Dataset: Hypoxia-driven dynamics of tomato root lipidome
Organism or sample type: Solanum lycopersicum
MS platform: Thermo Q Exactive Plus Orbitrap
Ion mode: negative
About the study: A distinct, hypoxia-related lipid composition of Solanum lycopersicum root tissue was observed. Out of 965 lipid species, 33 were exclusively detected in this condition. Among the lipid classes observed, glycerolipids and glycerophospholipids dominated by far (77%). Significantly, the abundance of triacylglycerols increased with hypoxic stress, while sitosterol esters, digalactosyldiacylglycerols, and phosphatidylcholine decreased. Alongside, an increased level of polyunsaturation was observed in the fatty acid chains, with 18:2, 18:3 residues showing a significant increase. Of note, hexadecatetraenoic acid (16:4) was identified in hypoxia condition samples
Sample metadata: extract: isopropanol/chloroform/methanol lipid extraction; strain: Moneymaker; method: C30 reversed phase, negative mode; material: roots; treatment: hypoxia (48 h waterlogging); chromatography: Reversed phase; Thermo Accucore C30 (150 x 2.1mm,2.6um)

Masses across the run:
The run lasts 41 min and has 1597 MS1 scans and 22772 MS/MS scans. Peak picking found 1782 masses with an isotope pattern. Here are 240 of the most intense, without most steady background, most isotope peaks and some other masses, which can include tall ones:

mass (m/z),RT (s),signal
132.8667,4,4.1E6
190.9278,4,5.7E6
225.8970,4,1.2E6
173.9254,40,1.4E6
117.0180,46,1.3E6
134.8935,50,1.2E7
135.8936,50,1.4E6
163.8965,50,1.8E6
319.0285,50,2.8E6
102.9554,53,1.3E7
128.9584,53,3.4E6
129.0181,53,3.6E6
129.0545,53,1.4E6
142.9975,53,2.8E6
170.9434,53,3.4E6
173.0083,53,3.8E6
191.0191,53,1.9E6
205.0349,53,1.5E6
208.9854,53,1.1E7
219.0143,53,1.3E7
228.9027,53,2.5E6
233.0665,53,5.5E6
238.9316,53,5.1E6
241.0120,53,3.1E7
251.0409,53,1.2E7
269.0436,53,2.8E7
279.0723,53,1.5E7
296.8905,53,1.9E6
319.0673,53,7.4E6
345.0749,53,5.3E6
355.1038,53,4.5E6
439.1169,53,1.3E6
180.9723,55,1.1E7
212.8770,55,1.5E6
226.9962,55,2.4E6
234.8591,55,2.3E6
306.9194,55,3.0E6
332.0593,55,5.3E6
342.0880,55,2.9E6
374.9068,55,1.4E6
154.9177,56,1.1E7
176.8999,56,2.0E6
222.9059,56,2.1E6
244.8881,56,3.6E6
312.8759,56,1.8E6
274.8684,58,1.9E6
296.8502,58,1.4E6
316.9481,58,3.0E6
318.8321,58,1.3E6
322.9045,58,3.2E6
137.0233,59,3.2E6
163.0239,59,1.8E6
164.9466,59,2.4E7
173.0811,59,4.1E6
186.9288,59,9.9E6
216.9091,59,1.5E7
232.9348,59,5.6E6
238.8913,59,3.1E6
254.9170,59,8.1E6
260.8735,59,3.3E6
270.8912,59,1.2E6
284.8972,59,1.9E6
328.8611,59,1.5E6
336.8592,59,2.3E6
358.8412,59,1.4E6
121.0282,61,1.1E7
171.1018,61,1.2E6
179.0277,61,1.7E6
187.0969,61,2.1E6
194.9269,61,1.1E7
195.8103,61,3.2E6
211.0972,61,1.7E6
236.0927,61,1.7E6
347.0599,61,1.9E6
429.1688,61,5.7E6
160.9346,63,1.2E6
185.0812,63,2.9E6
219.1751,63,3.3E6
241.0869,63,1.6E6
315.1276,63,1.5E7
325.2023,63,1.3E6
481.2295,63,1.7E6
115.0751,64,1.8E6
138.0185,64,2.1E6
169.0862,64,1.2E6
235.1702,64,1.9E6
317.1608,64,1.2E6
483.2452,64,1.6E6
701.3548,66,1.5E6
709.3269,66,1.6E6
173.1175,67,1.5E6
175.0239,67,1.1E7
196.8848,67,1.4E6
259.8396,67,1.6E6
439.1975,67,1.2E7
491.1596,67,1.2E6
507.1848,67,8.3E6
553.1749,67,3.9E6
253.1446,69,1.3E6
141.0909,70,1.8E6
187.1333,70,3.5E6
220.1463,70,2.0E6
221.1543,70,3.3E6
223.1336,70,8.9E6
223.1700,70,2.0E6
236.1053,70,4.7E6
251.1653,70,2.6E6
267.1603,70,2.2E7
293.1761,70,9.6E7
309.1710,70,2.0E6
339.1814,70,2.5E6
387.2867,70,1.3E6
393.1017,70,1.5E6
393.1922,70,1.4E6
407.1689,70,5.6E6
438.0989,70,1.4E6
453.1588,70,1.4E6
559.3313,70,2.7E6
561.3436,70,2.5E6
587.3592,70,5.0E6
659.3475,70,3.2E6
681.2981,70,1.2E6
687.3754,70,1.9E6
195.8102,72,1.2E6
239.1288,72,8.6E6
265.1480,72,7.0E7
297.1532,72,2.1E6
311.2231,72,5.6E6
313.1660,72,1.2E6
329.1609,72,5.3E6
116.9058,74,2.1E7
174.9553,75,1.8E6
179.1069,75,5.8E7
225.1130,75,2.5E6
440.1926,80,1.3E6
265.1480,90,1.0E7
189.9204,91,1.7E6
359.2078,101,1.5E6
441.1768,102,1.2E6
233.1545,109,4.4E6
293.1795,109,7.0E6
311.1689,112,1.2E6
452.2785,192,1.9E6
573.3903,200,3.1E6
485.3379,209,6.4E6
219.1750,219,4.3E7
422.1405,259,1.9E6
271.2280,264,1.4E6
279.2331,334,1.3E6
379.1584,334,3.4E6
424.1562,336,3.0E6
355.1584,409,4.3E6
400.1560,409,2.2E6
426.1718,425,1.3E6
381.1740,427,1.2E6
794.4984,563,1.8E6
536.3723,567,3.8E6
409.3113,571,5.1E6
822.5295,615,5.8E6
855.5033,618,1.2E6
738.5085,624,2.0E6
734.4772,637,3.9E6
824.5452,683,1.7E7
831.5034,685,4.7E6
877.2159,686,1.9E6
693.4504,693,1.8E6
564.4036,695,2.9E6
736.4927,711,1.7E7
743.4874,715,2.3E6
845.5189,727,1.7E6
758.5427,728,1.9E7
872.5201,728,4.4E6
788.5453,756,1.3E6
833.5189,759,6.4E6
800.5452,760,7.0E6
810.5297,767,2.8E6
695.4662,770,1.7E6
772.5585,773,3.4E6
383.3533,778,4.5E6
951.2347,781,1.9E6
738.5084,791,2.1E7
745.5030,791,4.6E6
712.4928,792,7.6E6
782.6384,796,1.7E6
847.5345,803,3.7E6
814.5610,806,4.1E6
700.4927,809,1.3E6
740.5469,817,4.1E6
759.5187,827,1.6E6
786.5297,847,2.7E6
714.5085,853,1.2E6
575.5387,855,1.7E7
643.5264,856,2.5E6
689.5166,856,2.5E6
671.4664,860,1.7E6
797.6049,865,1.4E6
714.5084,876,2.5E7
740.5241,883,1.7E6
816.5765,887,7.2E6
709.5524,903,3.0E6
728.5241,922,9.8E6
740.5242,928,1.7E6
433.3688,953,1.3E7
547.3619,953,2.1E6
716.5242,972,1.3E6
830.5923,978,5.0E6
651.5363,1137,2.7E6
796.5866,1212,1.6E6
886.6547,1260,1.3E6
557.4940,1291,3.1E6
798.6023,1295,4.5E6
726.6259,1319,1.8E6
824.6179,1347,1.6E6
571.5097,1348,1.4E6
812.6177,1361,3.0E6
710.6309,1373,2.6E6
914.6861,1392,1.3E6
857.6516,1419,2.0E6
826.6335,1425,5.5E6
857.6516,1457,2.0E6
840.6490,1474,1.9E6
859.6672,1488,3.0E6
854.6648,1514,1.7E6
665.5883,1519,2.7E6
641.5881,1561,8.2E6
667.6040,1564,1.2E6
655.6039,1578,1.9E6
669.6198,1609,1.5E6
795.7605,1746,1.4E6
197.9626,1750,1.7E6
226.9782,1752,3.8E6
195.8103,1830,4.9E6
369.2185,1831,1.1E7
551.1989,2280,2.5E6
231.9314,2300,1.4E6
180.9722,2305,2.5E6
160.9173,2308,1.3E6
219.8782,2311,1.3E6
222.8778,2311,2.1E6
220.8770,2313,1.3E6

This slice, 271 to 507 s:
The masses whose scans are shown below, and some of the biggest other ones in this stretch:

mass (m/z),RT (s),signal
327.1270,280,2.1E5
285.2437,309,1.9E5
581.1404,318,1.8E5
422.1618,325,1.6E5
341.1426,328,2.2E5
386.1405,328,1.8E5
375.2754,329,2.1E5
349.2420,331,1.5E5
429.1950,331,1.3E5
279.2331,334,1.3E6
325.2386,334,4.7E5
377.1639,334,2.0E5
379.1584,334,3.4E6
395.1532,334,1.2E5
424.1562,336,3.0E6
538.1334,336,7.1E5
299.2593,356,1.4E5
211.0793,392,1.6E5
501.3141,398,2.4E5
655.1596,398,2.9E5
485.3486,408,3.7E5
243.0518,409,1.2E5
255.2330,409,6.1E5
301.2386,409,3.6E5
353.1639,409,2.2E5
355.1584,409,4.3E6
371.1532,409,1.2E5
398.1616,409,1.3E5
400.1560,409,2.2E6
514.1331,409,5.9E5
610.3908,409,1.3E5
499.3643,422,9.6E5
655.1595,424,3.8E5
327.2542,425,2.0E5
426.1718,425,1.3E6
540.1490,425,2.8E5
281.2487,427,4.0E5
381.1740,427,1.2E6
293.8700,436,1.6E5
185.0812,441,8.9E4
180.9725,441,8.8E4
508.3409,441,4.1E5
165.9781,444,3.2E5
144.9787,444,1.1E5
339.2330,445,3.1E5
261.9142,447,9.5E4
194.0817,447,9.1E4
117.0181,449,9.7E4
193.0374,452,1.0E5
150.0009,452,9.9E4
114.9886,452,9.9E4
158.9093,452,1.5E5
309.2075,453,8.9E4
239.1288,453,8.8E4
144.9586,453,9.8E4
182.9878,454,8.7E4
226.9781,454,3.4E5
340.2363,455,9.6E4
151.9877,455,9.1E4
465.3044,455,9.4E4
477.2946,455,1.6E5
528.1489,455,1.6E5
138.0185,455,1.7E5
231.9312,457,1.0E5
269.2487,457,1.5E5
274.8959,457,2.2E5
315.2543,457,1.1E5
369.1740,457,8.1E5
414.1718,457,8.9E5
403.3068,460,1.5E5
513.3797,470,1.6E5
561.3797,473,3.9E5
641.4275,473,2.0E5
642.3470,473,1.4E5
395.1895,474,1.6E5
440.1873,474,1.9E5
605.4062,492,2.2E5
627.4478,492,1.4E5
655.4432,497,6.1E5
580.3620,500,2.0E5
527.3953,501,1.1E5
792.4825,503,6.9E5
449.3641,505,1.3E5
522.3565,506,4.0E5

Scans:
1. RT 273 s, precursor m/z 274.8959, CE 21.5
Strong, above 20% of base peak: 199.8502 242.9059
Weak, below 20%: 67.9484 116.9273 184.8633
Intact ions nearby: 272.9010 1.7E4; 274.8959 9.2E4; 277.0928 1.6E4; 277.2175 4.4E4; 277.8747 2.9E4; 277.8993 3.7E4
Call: Reads as inorganic or metal-containing ion.

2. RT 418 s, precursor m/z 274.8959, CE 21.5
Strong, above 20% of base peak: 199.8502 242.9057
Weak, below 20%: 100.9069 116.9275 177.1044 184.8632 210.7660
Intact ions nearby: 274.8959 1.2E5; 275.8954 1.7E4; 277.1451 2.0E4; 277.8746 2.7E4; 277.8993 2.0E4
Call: Reads as inorganic or metal-containing ion.

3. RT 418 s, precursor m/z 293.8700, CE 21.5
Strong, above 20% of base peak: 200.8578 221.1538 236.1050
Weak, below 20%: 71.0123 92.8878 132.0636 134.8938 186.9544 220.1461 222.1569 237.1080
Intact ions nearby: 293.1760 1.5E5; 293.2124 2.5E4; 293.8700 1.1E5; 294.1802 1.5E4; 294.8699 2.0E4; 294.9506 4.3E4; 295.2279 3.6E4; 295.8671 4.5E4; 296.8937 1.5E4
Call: Reads as inorganic or metal-containing ion. This scan alone may not settle the call. The spectrum may be mixed.

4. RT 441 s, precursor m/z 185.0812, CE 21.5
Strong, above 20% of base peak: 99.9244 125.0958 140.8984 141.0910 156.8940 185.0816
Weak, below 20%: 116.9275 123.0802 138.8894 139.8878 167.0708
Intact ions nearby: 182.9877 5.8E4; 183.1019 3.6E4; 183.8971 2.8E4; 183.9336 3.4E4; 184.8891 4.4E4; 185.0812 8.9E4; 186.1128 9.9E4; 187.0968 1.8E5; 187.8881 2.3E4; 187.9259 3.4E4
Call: Losses from the precursor: H2O to 167.0708, CO2 to 141.0910. Formula: undetermined. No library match.

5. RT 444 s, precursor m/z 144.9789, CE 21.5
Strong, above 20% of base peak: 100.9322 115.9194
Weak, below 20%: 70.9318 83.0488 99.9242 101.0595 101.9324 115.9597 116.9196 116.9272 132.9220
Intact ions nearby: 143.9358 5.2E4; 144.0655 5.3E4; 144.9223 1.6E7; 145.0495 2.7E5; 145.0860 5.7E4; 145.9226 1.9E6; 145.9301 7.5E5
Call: Reads as inorganic or metal-containing ion. The spectrum may be mixed.

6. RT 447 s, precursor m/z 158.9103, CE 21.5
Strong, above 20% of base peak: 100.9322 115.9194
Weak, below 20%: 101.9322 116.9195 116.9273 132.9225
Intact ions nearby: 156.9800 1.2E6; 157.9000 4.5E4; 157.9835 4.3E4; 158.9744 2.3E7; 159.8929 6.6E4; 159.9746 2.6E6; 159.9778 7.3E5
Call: Reads as inorganic or metal-containing ion. The spectrum may be mixed.

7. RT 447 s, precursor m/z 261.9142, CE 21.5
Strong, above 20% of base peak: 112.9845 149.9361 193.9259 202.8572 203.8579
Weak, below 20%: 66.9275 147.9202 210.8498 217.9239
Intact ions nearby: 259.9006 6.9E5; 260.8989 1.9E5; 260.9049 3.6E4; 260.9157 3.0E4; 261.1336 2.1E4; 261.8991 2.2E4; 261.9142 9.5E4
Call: Reads as inorganic or metal-containing ion. This scan alone may not settle the call.

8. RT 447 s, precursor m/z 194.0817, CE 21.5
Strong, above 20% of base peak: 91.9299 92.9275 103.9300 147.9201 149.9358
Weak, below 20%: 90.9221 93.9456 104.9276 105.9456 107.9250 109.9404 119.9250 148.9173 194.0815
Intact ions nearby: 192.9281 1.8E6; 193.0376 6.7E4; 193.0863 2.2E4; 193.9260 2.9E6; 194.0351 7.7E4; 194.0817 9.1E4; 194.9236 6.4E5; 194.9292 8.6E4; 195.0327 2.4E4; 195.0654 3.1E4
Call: Reads as inorganic or metal-containing ion. The spectrum may be mixed.

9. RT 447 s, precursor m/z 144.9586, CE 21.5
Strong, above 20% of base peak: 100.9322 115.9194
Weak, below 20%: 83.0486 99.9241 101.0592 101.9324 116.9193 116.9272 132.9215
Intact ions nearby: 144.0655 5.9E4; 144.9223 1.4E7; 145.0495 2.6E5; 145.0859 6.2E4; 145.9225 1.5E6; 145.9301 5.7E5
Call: Reads as inorganic or metal-containing ion. The spectrum may be mixed.

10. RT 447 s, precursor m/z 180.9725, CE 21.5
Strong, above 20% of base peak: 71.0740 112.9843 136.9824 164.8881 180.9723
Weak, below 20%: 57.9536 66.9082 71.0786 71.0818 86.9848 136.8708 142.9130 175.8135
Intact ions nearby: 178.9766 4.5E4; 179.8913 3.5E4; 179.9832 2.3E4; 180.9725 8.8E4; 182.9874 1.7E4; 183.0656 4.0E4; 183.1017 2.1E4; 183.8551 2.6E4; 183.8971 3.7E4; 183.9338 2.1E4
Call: Reads as inorganic or metal-containing ion.

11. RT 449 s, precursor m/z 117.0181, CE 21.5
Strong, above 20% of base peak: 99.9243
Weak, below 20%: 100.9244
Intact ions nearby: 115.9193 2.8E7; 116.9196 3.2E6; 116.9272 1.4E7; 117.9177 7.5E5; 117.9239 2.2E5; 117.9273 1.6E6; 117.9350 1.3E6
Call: Reads as inorganic or metal-containing ion. This scan alone may not settle the call. The spectrum may be mixed.

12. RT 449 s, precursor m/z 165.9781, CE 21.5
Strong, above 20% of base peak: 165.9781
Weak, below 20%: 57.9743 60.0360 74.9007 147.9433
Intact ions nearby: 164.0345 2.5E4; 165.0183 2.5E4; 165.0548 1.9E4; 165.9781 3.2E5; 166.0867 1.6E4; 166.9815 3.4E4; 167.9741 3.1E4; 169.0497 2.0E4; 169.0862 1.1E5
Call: Reads as inorganic or metal-containing ion.

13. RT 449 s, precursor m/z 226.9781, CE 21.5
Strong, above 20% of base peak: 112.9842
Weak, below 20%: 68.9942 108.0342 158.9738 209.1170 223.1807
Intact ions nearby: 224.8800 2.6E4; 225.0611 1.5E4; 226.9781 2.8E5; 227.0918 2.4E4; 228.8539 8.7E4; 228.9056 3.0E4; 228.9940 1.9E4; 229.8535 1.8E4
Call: Reads as inorganic or metal-containing ion. This scan alone may not settle the call.

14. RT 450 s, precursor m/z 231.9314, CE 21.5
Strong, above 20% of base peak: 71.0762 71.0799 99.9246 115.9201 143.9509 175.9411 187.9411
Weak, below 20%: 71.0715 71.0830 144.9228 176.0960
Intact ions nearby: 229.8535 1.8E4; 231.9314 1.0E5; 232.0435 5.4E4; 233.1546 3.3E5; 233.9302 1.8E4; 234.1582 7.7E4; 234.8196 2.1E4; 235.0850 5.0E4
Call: Reads as inorganic or metal-containing ion.

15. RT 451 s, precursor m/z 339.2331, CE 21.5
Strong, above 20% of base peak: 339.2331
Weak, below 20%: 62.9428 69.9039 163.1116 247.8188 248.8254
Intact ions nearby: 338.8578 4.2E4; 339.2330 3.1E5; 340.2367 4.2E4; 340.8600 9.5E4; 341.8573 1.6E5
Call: The ion is C23H31O2-. This scan alone may not settle the call.

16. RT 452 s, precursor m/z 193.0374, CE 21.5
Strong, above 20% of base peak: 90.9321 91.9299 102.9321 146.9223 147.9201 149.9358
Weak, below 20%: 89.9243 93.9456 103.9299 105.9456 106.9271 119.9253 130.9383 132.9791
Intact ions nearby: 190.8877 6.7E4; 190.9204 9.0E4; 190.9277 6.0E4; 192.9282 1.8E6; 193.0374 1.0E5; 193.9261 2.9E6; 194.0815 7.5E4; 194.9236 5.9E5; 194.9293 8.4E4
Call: Reads as inorganic or metal-containing ion. The spectrum may be mixed.

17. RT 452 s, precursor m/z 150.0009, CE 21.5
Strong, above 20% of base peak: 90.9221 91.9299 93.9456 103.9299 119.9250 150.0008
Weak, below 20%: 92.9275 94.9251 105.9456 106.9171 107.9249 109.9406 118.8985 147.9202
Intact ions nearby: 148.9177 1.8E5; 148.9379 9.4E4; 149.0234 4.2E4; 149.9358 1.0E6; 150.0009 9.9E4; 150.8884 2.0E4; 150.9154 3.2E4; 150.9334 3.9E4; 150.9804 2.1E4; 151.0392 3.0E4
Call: Reads as inorganic or metal-containing ion. The spectrum may be mixed.

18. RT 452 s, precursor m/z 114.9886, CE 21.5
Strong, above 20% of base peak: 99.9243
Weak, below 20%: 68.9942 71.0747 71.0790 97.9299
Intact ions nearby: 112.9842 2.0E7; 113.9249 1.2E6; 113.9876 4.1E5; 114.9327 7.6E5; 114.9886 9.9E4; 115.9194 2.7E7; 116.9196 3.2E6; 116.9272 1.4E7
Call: Reads as inorganic or metal-containing ion. This scan alone may not settle the call. The spectrum may be mixed.

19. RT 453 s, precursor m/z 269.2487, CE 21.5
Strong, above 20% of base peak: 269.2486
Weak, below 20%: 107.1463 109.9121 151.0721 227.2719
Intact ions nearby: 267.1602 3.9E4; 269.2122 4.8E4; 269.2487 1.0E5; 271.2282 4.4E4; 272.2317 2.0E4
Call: The ion is C17H33O2-. This scan alone may not settle the call.

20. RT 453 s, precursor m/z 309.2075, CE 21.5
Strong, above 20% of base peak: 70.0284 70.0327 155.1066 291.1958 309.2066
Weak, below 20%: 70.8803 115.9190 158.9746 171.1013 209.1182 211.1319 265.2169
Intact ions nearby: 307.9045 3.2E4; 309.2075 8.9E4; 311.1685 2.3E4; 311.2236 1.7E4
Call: The ion is C18H29O4-. This scan alone may not settle the call.

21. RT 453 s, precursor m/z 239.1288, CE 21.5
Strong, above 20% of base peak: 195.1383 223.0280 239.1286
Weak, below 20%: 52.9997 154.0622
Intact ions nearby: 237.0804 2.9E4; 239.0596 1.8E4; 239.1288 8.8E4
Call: Likely formula C13H20O4 ([M-H]-, ion C13H19O4-). This scan alone may not settle the call.
Annotated peaks:
- 195.1383: C12H19O2- (loss of CO2)
- 239.1286: precursor

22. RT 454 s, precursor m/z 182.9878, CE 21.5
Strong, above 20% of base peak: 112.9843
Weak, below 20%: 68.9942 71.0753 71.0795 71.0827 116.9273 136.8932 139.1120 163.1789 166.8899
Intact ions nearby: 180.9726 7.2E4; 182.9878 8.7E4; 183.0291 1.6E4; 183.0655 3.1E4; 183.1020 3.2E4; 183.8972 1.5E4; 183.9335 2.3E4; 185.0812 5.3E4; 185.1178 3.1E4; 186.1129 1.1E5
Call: Reads as inorganic or metal-containing ion. This scan alone may not settle the call.

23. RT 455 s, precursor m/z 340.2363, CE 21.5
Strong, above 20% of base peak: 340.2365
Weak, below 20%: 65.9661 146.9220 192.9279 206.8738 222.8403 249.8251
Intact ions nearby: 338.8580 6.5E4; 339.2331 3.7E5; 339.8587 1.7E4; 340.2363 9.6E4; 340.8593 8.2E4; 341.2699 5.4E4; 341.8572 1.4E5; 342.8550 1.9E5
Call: Ion formula probably C23H31O2-. The selected precursor is its M+1 isotope peak. The spectrum may be mixed.

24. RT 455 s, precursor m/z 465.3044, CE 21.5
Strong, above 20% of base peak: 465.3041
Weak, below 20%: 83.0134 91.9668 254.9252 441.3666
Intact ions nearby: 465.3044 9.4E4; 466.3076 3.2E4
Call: Ion formula probably C27H45O4S-. This scan alone may not settle the call.

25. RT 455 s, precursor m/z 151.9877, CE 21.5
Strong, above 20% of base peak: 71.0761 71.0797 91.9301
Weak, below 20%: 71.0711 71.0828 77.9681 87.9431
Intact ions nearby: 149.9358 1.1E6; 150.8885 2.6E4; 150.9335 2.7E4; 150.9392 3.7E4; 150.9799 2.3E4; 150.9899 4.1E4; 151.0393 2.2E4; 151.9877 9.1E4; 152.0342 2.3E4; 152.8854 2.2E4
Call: Reads as inorganic or metal-containing ion. This scan alone may not settle the call.

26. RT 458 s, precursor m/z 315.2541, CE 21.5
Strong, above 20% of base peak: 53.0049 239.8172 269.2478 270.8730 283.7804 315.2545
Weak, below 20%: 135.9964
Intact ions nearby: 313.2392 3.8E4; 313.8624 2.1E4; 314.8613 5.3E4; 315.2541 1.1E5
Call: The ion is C18H35O4-.

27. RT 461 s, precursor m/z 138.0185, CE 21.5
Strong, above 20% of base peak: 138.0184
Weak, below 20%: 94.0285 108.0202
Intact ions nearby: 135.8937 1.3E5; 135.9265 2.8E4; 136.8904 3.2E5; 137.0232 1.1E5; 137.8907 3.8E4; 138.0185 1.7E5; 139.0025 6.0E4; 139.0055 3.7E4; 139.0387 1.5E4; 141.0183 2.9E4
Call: Reads as inorganic or metal-containing ion. This scan alone may not settle the call.

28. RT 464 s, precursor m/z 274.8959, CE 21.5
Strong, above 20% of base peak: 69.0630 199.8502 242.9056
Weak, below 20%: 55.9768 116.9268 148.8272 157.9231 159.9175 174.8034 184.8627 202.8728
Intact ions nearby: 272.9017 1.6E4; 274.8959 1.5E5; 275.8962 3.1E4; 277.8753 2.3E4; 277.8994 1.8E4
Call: Reads as inorganic or metal-containing ion.

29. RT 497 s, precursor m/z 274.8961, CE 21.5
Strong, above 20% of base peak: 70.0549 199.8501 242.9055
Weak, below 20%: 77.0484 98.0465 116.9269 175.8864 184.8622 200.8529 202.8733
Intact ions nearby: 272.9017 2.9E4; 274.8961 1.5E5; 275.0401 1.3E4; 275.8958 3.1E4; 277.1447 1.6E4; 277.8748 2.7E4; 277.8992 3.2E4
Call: Reads as inorganic or metal-containing ion.

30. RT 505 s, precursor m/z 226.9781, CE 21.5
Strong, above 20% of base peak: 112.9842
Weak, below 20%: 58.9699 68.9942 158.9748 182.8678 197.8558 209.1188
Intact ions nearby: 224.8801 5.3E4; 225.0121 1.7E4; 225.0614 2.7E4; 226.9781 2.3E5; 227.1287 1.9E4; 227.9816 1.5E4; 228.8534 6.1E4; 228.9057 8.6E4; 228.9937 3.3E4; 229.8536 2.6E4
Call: Reads as inorganic or metal-containing ion. This scan alone may not settle the call.

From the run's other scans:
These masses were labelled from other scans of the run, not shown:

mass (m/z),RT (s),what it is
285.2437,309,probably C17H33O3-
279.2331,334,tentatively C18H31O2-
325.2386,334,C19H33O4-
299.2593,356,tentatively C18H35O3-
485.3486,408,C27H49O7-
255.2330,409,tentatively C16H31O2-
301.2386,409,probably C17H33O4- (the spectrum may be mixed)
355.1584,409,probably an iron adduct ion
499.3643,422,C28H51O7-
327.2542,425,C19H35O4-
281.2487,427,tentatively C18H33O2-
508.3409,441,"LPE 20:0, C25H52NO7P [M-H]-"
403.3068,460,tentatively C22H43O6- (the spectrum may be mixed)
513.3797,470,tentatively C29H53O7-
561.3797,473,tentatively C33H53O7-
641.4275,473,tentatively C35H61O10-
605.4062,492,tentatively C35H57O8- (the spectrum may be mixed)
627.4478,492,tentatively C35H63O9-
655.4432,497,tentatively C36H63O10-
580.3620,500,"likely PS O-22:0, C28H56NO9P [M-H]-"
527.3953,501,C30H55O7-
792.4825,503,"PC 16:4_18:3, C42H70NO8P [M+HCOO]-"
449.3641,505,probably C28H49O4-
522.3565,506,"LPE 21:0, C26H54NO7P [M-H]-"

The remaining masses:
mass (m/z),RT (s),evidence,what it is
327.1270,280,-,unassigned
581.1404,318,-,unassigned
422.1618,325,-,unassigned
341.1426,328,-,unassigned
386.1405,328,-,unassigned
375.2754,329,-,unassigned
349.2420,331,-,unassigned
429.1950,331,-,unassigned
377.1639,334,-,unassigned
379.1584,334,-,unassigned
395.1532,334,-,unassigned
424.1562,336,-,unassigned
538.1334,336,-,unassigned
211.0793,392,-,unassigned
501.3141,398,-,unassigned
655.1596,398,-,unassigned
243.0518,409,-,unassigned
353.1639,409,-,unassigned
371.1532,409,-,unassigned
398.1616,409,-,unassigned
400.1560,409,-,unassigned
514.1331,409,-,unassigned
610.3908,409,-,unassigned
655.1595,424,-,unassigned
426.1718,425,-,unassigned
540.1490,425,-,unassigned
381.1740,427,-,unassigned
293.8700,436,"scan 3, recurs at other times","probably an inorganic or metal-containing ion (perhaps background, or a peak's tail)"
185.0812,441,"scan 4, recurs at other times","unassigned (perhaps background, or a peak's tail)"
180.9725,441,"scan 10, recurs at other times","probably an inorganic or metal-containing ion (perhaps background, or a peak's tail)"
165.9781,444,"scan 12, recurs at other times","probably an inorganic or metal-containing ion (perhaps background, or a peak's tail)"
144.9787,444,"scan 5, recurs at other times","probably an inorganic or metal-containing ion (perhaps background, or a peak's tail)"
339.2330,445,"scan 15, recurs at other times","probably C23H31O2- (perhaps background, or a peak's tail)"
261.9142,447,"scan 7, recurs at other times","probably an inorganic or metal-containing ion (perhaps background, or a peak's tail)"
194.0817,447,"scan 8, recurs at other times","probably an inorganic or metal-containing ion (perhaps background, or a peak's tail)"
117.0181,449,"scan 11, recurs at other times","probably an inorganic or metal-containing ion (perhaps background, or a peak's tail)"
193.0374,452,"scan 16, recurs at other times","probably an inorganic or metal-containing ion (perhaps background, or a peak's tail)"
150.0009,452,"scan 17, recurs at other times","probably an inorganic or metal-containing ion (perhaps background, or a peak's tail)"
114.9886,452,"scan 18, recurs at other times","probably an inorganic or metal-containing ion (perhaps background, or a peak's tail)"
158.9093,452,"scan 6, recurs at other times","probably an inorganic or metal-containing ion (perhaps background, or a peak's tail)"
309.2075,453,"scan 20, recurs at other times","probably C18H29O4- (perhaps background, or a peak's tail)"
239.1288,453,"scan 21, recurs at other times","probably C13H20O4 [M-H]- (perhaps background, or a peak's tail)"
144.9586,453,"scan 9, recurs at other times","probably an inorganic or metal-containing ion (perhaps background, or a peak's tail)"
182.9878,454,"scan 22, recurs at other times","probably an inorganic or metal-containing ion (perhaps background, or a peak's tail)"
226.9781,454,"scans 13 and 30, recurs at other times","probably an inorganic or metal-containing ion (perhaps background, or a peak's tail)"
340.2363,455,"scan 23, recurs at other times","perhaps an isotope peak of C23H31O2- (perhaps background, or a peak's tail)"
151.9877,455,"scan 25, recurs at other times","probably an inorganic or metal-containing ion (perhaps background, or a peak's tail)"
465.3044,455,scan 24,tentatively C27H45O4S-
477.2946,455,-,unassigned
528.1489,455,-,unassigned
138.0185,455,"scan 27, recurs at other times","probably an inorganic or metal-containing ion (perhaps background, or a peak's tail)"
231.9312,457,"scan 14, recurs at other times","probably an inorganic or metal-containing ion (perhaps background, or a peak's tail)"
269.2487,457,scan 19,probably C17H33O2-
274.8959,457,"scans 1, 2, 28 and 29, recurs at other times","probably an inorganic or metal-containing ion (perhaps background, or a peak's tail)"
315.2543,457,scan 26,probably C18H35O4-
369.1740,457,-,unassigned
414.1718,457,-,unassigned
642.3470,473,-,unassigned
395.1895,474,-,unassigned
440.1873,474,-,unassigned